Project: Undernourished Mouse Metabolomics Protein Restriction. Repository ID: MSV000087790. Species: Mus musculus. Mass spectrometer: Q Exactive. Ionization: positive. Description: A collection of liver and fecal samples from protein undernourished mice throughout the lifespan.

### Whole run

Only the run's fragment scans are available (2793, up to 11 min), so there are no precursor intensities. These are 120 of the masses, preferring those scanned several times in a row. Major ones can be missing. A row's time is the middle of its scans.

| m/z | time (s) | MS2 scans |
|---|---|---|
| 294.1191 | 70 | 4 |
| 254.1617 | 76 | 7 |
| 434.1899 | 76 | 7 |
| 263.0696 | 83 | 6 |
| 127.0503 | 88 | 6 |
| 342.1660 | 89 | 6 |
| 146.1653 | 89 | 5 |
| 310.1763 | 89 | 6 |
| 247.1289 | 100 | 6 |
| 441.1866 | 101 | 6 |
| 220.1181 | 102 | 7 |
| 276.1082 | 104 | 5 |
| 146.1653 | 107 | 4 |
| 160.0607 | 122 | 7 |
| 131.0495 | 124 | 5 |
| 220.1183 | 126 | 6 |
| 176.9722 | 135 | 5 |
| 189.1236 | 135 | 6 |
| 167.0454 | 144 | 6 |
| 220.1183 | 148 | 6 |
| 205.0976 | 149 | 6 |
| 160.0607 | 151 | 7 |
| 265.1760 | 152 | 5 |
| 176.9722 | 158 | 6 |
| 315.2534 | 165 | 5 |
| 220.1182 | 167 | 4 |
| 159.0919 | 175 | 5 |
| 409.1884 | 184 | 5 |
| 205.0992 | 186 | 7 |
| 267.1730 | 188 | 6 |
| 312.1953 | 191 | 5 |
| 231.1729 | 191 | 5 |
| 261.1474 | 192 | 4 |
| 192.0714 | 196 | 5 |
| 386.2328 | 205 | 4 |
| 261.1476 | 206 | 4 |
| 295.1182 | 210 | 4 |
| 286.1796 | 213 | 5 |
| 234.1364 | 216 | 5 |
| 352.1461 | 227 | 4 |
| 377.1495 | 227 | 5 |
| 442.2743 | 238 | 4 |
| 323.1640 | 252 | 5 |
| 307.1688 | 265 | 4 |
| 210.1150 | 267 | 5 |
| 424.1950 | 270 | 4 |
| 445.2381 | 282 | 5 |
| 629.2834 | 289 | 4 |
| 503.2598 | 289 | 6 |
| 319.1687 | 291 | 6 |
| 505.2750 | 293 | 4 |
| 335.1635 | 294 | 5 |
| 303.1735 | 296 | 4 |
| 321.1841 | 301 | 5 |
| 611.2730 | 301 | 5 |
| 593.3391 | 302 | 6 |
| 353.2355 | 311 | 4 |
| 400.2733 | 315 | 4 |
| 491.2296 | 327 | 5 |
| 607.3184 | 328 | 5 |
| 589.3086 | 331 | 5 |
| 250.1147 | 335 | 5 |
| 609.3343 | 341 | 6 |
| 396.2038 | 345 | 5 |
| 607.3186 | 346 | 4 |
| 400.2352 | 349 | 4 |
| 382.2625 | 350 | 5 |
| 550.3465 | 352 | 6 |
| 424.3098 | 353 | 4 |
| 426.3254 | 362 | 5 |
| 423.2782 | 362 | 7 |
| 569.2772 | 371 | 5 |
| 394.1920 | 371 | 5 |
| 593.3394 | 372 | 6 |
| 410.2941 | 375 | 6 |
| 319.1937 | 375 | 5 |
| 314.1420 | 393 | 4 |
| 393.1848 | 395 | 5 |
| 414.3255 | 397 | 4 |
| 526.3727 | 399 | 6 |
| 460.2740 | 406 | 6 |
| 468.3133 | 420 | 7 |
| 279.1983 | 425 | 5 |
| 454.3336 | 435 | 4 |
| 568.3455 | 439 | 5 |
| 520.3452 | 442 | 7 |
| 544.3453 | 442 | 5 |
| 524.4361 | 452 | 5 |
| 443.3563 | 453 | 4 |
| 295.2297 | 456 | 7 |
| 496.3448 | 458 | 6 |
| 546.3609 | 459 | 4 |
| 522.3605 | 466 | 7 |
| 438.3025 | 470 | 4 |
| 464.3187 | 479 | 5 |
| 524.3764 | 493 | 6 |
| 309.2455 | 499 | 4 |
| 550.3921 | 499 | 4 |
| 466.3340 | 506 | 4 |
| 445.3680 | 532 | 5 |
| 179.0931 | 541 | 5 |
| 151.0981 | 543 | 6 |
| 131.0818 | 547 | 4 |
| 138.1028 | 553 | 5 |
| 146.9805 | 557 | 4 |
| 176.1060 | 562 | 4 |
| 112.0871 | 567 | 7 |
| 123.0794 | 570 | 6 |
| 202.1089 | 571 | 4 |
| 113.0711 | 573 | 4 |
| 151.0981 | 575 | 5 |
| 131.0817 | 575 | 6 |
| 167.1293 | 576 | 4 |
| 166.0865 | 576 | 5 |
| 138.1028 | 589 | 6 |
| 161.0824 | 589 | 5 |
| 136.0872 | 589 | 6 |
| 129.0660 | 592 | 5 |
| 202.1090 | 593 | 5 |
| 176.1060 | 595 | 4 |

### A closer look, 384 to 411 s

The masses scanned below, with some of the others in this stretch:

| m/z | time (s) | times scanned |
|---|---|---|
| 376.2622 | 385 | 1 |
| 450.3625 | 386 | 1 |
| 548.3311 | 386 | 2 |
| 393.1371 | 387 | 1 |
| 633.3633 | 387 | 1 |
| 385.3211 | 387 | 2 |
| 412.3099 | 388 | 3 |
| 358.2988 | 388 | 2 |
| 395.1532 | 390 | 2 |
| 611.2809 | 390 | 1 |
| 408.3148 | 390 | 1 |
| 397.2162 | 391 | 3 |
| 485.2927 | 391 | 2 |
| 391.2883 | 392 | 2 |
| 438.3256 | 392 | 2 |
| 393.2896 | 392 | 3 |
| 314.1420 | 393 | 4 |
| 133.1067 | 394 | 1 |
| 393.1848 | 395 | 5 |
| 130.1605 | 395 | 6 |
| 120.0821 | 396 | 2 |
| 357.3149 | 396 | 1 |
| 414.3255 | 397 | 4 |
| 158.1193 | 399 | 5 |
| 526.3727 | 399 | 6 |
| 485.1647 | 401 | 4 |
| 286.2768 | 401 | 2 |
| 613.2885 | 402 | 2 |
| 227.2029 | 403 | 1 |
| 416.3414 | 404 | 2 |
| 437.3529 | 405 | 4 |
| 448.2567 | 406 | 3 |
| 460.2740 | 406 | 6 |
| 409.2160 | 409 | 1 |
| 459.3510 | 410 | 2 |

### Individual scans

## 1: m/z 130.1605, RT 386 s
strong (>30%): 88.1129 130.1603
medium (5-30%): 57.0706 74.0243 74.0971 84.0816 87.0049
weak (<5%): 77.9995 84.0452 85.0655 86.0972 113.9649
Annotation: Ion formula C8H20N+; adduct and structure open.
Peak assignments:
130.1603: C8H20N+ (precursor)
88.1129: C5H14N+
86.0972: C5H12N+
74.0971: C4H12N+
57.0706: C4H9+

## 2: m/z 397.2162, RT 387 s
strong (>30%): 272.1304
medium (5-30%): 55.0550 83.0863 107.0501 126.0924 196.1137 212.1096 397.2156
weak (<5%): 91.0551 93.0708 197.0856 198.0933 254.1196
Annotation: Ion formula C23H29N2O4+; adduct and structure open.
Peak assignments:
397.2156: C23H29N2O4+ (precursor)
272.1304: C16H18NO3+
212.1096: C14H14NO+
198.0933: C13H12NO+
196.1137: C14H14N+
126.0924: C7H12NO+
107.0501: C7H7O+
83.0863: C6H11+
55.0550: C4H7+

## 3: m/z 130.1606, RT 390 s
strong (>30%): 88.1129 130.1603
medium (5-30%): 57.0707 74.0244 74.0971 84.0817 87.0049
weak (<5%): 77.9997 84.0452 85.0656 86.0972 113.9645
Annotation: Ion formula C8H20N+; adduct and structure open. Class: Organonitrogen compounds.
Peak assignments:
130.1603: C8H20N+ (precursor)
88.1129: C5H14N+
86.0972: C5H12N+
74.0971: C4H12N+
57.0707: C4H9+

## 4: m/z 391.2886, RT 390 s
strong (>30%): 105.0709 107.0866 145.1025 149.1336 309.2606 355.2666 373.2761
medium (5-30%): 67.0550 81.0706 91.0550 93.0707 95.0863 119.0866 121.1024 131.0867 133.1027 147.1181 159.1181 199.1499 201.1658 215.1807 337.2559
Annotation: Ion formula C24H39O4+; adduct and structure open.
Peak assignments:
373.2761: C24H37O3+
355.2666: C24H35O2+
337.2559: C24H33O+
309.2606: C23H33+
215.1807: C16H23+
201.1658: C15H21+
199.1499: C15H19+
159.1181: C12H15+
149.1336: C11H17+
147.1181: C11H15+
145.1025: C11H13+
133.1027: C10H13+
131.0867: C10H11+
121.1024: C9H13+
119.0866: C9H11+
107.0866: C8H11+
105.0709: C8H9+
95.0863: C7H11+
93.0707: C7H9+
91.0550: C7H7+
81.0706: C6H9+
67.0550: C5H7+

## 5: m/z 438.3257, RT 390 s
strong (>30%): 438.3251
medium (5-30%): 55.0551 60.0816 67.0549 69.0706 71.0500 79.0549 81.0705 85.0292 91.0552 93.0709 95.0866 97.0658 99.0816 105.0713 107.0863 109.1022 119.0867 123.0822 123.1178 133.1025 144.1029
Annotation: Level 3: CAR 18:3;O | C25H43NO5 | [M+H]+. The places of the oxygens and of any double bond are not determined.
Peak assignments:
438.3251: C25H44NO5+ (precursor)
144.1029: C7H14NO2+
133.1025: C10H13+
123.1178: C9H15+
123.0822: C8H11O+
119.0867: C9H11+
109.1022: C8H13+
107.0863: C8H11+
105.0713: C8H9+
99.0816: C6H11O+
97.0658: C6H9O+
95.0866: C7H11+
93.0709: C7H9+
91.0552: C7H7+
85.0292: C4H5O2+
81.0705: C6H9+
79.0549: C6H7+
71.0500: C4H7O+
69.0706: C5H9+
67.0549: C5H7+
60.0816: C3H10N+
55.0551: C4H7+

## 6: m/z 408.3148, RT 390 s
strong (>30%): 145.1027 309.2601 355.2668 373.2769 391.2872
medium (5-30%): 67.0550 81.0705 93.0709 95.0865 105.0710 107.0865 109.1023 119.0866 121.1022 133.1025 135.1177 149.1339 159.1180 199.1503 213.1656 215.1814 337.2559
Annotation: [M+NH4]+, C24H38O4, CC(CCC(=O)O)C1CCC2C3CCC4CC(O)CCC4(C)C3CC(=O)C12C, 12-Ketolithocholic acid [level 2].
Peak assignments:
391.2872: C24H39O4+
373.2769: C24H37O3+
355.2668: C24H35O2+
337.2559: C24H33O+
309.2601: C23H33+
215.1814: C16H23+
213.1656: C16H21+
199.1503: C15H19+
159.1180: C12H15+
149.1339: C11H17+
145.1027: C11H13+
135.1177: C10H15+
133.1025: C10H13+
121.1022: C9H13+
119.0866: C9H11+
109.1023: C8H13+
107.0865: C8H11+
105.0710: C8H9+
95.0865: C7H11+
93.0709: C7H9+
81.0705: C6H9+
67.0550: C5H7+

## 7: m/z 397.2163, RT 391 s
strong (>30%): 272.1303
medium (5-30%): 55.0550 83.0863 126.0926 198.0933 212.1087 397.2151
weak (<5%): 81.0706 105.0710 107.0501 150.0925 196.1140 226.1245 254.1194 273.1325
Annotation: Ion formula C23H29N2O4+; adduct and structure open.
Peak assignments:
397.2151: C23H29N2O4+ (precursor)
272.1303: C16H18NO3+
212.1087: C14H14NO+
198.0933: C13H12NO+
196.1140: C14H14N+
126.0926: C7H12NO+
107.0501: C7H7O+
83.0863: C6H11+
55.0550: C4H7+

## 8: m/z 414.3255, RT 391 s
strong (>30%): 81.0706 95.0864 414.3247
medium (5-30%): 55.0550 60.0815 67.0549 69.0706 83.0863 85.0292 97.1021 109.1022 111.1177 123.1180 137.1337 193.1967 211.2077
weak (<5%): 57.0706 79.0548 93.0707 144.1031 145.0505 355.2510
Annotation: Ion formula C23H44NO5+; adduct and structure open.
Peak assignments:
414.3247: C23H44NO5+ (precursor)
355.2510: C20H35O5+
211.2077: C14H27O+
193.1967: C14H25+
144.1031: C7H14NO2+
137.1337: C10H17+
123.1180: C9H15+
111.1177: C8H15+
109.1022: C8H13+
97.1021: C7H13+
95.0864: C7H11+
85.0292: C4H5O2+
83.0863: C6H11+
81.0706: C6H9+
69.0706: C5H9+
67.0549: C5H7+
60.0815: C3H10N+
55.0550: C4H7+

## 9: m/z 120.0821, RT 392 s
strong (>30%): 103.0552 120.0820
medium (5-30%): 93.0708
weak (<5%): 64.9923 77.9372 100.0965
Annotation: Ion formula C8H10N+; adduct and structure open. Possibly formed in the source.
Peak assignments:
120.0820: C8H10N+ (precursor)
103.0552: C8H7+
93.0708: C7H9+

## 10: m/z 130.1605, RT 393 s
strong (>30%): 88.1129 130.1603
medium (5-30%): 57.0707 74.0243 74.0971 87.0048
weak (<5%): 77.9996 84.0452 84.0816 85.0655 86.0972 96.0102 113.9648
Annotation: Ion formula C8H20N+; adduct and structure open. Class: Organonitrogen compounds.
Peak assignments:
130.1603: C8H20N+ (precursor)
88.1129: C5H14N+
74.0971: C4H12N+
57.0707: C4H9+

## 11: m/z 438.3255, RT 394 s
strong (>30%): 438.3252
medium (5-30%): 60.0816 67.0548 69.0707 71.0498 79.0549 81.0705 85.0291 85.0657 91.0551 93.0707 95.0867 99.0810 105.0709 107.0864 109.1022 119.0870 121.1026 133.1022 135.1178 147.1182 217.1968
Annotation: [M+H]+ of CAR 18:3;O, C25H43NO5 (rule-based lipid annotation).
Peak assignments:
438.3252: C25H44NO5+ (precursor)
217.1968: C16H25+
147.1182: C11H15+
135.1178: C10H15+
133.1022: C10H13+
121.1026: C9H13+
119.0870: C9H11+
109.1022: C8H13+
107.0864: C8H11+
105.0709: C8H9+
99.0810: C6H11O+
95.0867: C7H11+
93.0707: C7H9+
91.0551: C7H7+
85.0657: C5H9O+
85.0291: C4H5O2+
81.0705: C6H9+
79.0549: C6H7+
71.0498: C4H7O+
69.0707: C5H9+
67.0548: C5H7+
60.0816: C3H10N+

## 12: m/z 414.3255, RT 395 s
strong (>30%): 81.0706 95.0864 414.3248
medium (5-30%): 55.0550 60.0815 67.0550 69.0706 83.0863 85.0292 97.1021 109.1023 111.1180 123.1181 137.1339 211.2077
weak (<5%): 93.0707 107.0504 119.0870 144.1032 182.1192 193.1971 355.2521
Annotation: Ion formula C23H44NO5+; adduct and structure open.
Peak assignments:
414.3248: C23H44NO5+ (precursor)
355.2521: C20H35O5+
211.2077: C14H27O+
193.1971: C14H25+
144.1032: C7H14NO2+
137.1339: C10H17+
123.1181: C9H15+
119.0870: C9H11+
111.1180: C8H15+
109.1023: C8H13+
97.1021: C7H13+
95.0864: C7H11+
93.0707: C7H9+
85.0292: C4H5O2+
83.0863: C6H11+
81.0706: C6H9+
69.0706: C5H9+
67.0550: C5H7+
60.0815: C3H10N+
55.0550: C4H7+

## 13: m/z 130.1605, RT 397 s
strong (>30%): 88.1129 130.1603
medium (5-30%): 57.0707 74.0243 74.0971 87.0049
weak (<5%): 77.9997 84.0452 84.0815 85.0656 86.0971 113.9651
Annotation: Ion formula C8H20N+; adduct and structure open. Class: Organonitrogen compounds.
Peak assignments:
130.1603: C8H20N+ (precursor)
88.1129: C5H14N+
86.0971: C5H12N+
74.0971: C4H12N+
57.0707: C4H9+

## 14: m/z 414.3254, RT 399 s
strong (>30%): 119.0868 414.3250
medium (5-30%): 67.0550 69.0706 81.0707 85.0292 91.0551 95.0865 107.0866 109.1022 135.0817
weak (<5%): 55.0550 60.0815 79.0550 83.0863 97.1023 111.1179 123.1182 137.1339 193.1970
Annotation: Ion formula C23H44NO5+; adduct and structure open.
Peak assignments:
414.3250: C23H44NO5+ (precursor)
135.0817: C9H11O+
123.1182: C9H15+
119.0868: C9H11+
109.1022: C8H13+
107.0866: C8H11+
95.0865: C7H11+
91.0551: C7H7+
85.0292: C4H5O2+
83.0863: C6H11+
81.0707: C6H9+
69.0706: C5H9+
67.0550: C5H7+
60.0815: C3H10N+
55.0550: C4H7+

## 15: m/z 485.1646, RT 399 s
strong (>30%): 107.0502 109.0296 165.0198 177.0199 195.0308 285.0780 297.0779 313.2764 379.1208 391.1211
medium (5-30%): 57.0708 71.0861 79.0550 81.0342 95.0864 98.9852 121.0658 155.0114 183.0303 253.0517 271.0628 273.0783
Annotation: C29H25O7+; most likely C29H24O7 as [M+H]+. No structure assigned. Class: Diarylheptanoids.
Peak assignments:
391.1211: C23H19O6+
379.1208: C22H19O6+
297.0779: C17H13O5+
285.0780: C16H13O5+
273.0783: C15H13O5+
271.0628: C15H11O5+
253.0517: C15H9O4+
195.0308: C9H7O5+
183.0303: C8H7O5+
177.0199: C9H5O4+
165.0198: C8H5O4+
121.0658: C8H9O+
109.0296: C6H5O2+
107.0502: C7H7O+
95.0864: C7H11+
81.0342: C5H5O+
79.0550: C6H7+
71.0861: C5H11+
57.0708: C4H9+

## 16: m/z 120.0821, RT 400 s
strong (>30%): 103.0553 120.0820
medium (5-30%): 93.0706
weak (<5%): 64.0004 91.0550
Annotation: Ion formula C8H10N+; adduct and structure open.
Peak assignments:
120.0820: C8H10N+ (precursor)
103.0553: C8H7+
93.0706: C7H9+
91.0550: C7H7+

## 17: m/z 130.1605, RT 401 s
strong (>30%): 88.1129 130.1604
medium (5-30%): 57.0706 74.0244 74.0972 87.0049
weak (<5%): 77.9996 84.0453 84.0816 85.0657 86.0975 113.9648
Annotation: Ion formula C8H20N+; adduct and structure open.
Peak assignments:
130.1604: C8H20N+ (precursor)
88.1129: C5H14N+
86.0975: C5H12N+
74.0972: C4H12N+
57.0706: C4H9+

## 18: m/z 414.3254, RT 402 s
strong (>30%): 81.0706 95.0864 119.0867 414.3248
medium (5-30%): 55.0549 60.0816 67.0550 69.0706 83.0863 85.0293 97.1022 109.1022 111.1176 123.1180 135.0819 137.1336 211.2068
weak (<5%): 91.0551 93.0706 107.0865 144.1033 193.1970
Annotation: Ion formula C23H44NO5+; adduct and structure open.
Peak assignments:
414.3248: C23H44NO5+ (precursor)
211.2068: C14H27O+
193.1970: C14H25+
144.1033: C7H14NO2+
137.1336: C10H17+
135.0819: C9H11O+
123.1180: C9H15+
119.0867: C9H11+
111.1176: C8H15+
109.1022: C8H13+
107.0865: C8H11+
97.1022: C7H13+
95.0864: C7H11+
93.0706: C7H9+
91.0551: C7H7+
85.0293: C4H5O2+
83.0863: C6H11+
81.0706: C6H9+
69.0706: C5H9+
67.0550: C5H7+
60.0816: C3H10N+
55.0549: C4H7+

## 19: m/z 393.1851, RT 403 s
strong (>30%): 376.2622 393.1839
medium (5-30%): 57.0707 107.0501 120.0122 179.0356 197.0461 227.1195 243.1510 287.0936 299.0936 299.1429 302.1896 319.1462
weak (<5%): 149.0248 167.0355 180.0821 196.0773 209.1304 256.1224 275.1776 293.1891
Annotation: Tentative composition C23H25N2O4+. A better scan would help confirm this.

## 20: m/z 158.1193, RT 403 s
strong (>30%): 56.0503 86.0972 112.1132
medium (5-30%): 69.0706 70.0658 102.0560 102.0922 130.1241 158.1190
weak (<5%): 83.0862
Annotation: C8H16NO2+; most likely C8H15NO2 as [M+H]+. No structure assigned.
Structure candidates for C8H15NO2 [M+H]+, most likely first:
2-(ethenylamino)-4-methylpentanoic acid, C=CNC(CC(C)C)C(=O)O (0.13)
2-methyl-4-(2-methylpropyl)-1,3-oxazolidin-5-one, CC(C)CC1NC(C)OC1=O (0.04)
other (0.83)
Peak assignments:
158.1190: C8H16NO2+ (precursor)
130.1241: C7H16NO+
112.1132: C7H14N+
102.0922: C5H12NO+
102.0560: C4H8NO2+
86.0972: C5H12N+
70.0658: C4H8N+
69.0706: C5H9+
56.0503: C3H6N+

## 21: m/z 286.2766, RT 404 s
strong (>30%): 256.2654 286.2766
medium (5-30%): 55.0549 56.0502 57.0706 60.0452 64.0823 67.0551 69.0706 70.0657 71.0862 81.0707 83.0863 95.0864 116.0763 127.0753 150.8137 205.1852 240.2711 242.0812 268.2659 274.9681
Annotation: Ion formula C17H36NO2+; adduct and structure open.
Peak assignments:
286.2766: C17H36NO2+ (precursor)
268.2659: C17H34NO+
256.2654: C16H34NO+
240.2711: C16H34N+
127.0753: C7H11O2+
95.0864: C7H11+
83.0863: C6H11+
81.0707: C6H9+
71.0862: C5H11+
70.0657: C4H8N+
69.0706: C5H9+
67.0551: C5H7+
60.0452: C2H6NO+
57.0706: C4H9+
56.0502: C3H6N+
55.0549: C4H7+

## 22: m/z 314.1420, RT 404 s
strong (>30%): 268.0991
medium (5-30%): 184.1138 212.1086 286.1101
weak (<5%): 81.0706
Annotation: Tentatively Coumarin 314, CCOC(=O)c1cc2cc3c4c(c2oc1=O)CCCN4CCC3 (C18H19NO4, [M+H]+). Class: Coumarins and derivatives.
Structure candidates for C18H19NO4 [M+H]+, most likely first:
Coumarin 314, CCOC(=O)c1cc2cc3c4c(c2oc1=O)CCCN4CCC3 (0.52)
other (0.48)
Peak assignments:
286.1101: C16H16NO4+
268.0991: C16H14NO3+
212.1086: C14H14NO+
184.1138: C13H14N+

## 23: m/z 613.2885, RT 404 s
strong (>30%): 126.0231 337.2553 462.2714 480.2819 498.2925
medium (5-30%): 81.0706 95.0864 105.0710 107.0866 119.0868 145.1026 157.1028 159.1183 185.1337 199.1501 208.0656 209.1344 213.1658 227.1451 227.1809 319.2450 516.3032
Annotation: [M+NH4]+ of C26H45NO10S2; a weak lead is 3-Sulfocholyltaurine, CC(CCC(=O)NCCS(=O)(=O)O)C1CCC2C3C(O)CC4CC(OS(=O)(=O)O)CCC4(C)C3CC(O)C12C or something close to it.
Structure candidates for C26H45NO10S2 [M+NH4]+, most likely first:
3-Sulfocholyltaurine, CC(CCC(=O)NCCS(=O)(=O)O)C1CCC2C3C(O)CC4CC(OS(=O)(=O)O)CCC4(C)C3CC(O)C12C (0.26)
CC(CCC(=O)NCCS(=O)(=O)O)C1CCC2C3C(OS(=O)(=O)O)CC4CC(O)CCC4(C)C3CC(O)C12C (0.16)
other (0.58)
Peak assignments:
516.3032: C26H46NO7S+
498.2925: C23H48NO6S2+
227.1809: C17H23+
227.1451: C16H19O+
213.1658: C16H21+
208.0656: C7H14NO4S+
199.1501: C15H19+
185.1337: C14H17+
159.1183: C12H15+
157.1028: C12H13+
145.1026: C11H13+
126.0231: C2H8NO3S+
119.0868: C9H11+
107.0866: C8H11+
105.0710: C8H9+
95.0864: C7H11+
81.0706: C6H9+

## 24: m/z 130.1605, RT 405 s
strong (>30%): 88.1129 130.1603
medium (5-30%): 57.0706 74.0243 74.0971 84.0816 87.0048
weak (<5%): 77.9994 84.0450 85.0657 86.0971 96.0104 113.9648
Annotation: Ion formula C8H20N+; adduct and structure open.
Peak assignments:
130.1603: C8H20N+ (precursor)
88.1129: C5H14N+
74.0971: C4H12N+
57.0706: C4H9+

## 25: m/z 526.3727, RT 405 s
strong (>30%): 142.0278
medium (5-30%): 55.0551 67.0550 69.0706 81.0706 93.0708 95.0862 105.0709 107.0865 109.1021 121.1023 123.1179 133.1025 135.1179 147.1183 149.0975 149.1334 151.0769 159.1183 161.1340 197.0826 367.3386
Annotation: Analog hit: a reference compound | CC(C)CCCC(C)C1CCC2C3CC=C4CC(OP(=O)(O)OCCN)CCC4(C)C3CCC12C | [M+H]+ | delta +15.9949 | +O. That gives C29H52NO5P ([M+H]+). The link is tentative.
Peak assignments:
161.1340: C12H17+
159.1183: C12H15+
149.1334: C11H17+
149.0975: C10H13O+
147.1183: C11H15+
142.0278: C2H9NO4P+
135.1179: C10H15+
133.1025: C10H13+
123.1179: C9H15+
121.1023: C9H13+
109.1021: C8H13+
107.0865: C8H11+
105.0709: C8H9+
95.0862: C7H11+
93.0708: C7H9+
81.0706: C6H9+
69.0706: C5H9+
67.0550: C5H7+

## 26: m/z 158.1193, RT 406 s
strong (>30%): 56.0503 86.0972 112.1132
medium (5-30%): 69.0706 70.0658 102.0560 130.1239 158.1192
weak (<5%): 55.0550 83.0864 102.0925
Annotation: C8H16NO2+; most likely C8H15NO2 as [M+H]+. No structure assigned.
Structure candidates for C8H15NO2 [M+H]+, most likely first:
2-(ethenylamino)-4-methylpentanoic acid, C=CNC(CC(C)C)C(=O)O (0.13)
2-methyl-4-(2-methylpropyl)-1,3-oxazolidin-5-one, CC(C)CC1NC(C)OC1=O (0.04)
other (0.83)
Peak assignments:
158.1192: C8H16NO2+ (precursor)
130.1239: C7H16NO+
112.1132: C7H14N+
102.0560: C4H8NO2+
86.0972: C5H12N+
70.0658: C4H8N+
69.0706: C5H9+
56.0503: C3H6N+

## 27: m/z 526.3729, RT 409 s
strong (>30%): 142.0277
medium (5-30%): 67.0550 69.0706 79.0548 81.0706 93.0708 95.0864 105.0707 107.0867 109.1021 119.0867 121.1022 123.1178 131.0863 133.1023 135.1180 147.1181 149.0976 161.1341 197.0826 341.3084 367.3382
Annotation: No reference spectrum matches. No formula scored well. By mass alone: 161.1341 C12H17+, 147.1181 C11H15+, 135.1180 C10H15+, 133.1023 C10H13+, 123.1178 C9H15+, 121.1022 C9H13+, 119.0867 C9H11+, 109.1021 C8H13+, 107.0867 C8H11+, 105.0707 C8H9+, 95.0864 C7H11+, 93.0708 C7H9+, 81.0706 C6H9+, 79.0548 C6H7+, 69.0706 C5H9+, 67.0550 C5H7+.

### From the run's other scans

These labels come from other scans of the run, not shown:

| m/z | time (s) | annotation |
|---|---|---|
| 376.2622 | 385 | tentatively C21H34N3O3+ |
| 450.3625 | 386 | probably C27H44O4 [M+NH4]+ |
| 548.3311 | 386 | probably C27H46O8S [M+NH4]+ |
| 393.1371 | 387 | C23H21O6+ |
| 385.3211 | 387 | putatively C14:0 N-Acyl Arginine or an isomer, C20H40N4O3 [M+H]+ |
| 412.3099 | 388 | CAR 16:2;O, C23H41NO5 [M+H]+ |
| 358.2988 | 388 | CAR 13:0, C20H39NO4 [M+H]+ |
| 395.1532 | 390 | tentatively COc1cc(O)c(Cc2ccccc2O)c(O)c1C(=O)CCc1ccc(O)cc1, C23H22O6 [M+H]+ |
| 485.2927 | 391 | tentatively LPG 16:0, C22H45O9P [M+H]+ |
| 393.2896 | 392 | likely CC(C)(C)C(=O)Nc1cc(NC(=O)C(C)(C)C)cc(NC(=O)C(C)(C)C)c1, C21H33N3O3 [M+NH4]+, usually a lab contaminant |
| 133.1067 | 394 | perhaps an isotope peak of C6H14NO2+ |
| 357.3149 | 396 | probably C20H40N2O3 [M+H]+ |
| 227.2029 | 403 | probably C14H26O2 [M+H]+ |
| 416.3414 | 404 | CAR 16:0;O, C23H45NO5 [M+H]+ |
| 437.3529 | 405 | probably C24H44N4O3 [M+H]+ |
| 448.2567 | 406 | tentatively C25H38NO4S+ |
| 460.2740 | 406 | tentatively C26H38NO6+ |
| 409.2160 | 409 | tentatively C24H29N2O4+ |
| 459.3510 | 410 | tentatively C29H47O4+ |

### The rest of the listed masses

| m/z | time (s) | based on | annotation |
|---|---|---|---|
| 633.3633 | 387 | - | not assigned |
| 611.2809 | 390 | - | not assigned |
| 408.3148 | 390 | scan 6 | putatively 12-Ketolithocholic acid, C24H38O4 [M+NH4]+ |
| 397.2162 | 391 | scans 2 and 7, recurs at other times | C23H29N2O4+ (perhaps background, or a peak's tail) |
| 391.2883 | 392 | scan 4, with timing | probably [M+H]+ of the molecule that gives 408.3148 (putatively 12-Ketolithocholic acid) |
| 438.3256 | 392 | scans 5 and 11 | CAR 18:3;O, C25H43NO5 [M+H]+ |
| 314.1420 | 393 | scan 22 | tentatively Coumarin 314, C18H19NO4 [M+H]+, usually a lab contaminant |
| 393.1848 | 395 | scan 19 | tentatively C23H25N2O4+ |
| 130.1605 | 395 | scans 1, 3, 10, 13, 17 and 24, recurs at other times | C8H20N+ (perhaps background, or a peak's tail) |
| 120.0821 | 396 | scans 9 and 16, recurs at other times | C8H10N+ (perhaps background, or a peak's tail) |
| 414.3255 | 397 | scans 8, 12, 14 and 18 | C23H44NO5+ |
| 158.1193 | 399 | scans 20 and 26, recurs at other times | probably C8H15NO2 [M+H]+ (perhaps background, or a peak's tail) |
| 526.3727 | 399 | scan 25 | probably C29H52NO5P [M+H]+ |
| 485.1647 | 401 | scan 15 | probably C29H24O7 [M+H]+ |
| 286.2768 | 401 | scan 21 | C17H36NO2+ |
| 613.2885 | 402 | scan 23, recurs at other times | tentatively 3-Sulfocholyltaurine or an isomer, C26H45NO10S2 [M+NH4]+ (perhaps background, or a peak's tail) |

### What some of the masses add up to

- At 390 s, 2 masses probably come from one molecule, putatively 12-Ketolithocholic acid (C24H38O4): 408.3148 [M+NH4]+ and 391.2883 [M+H]+.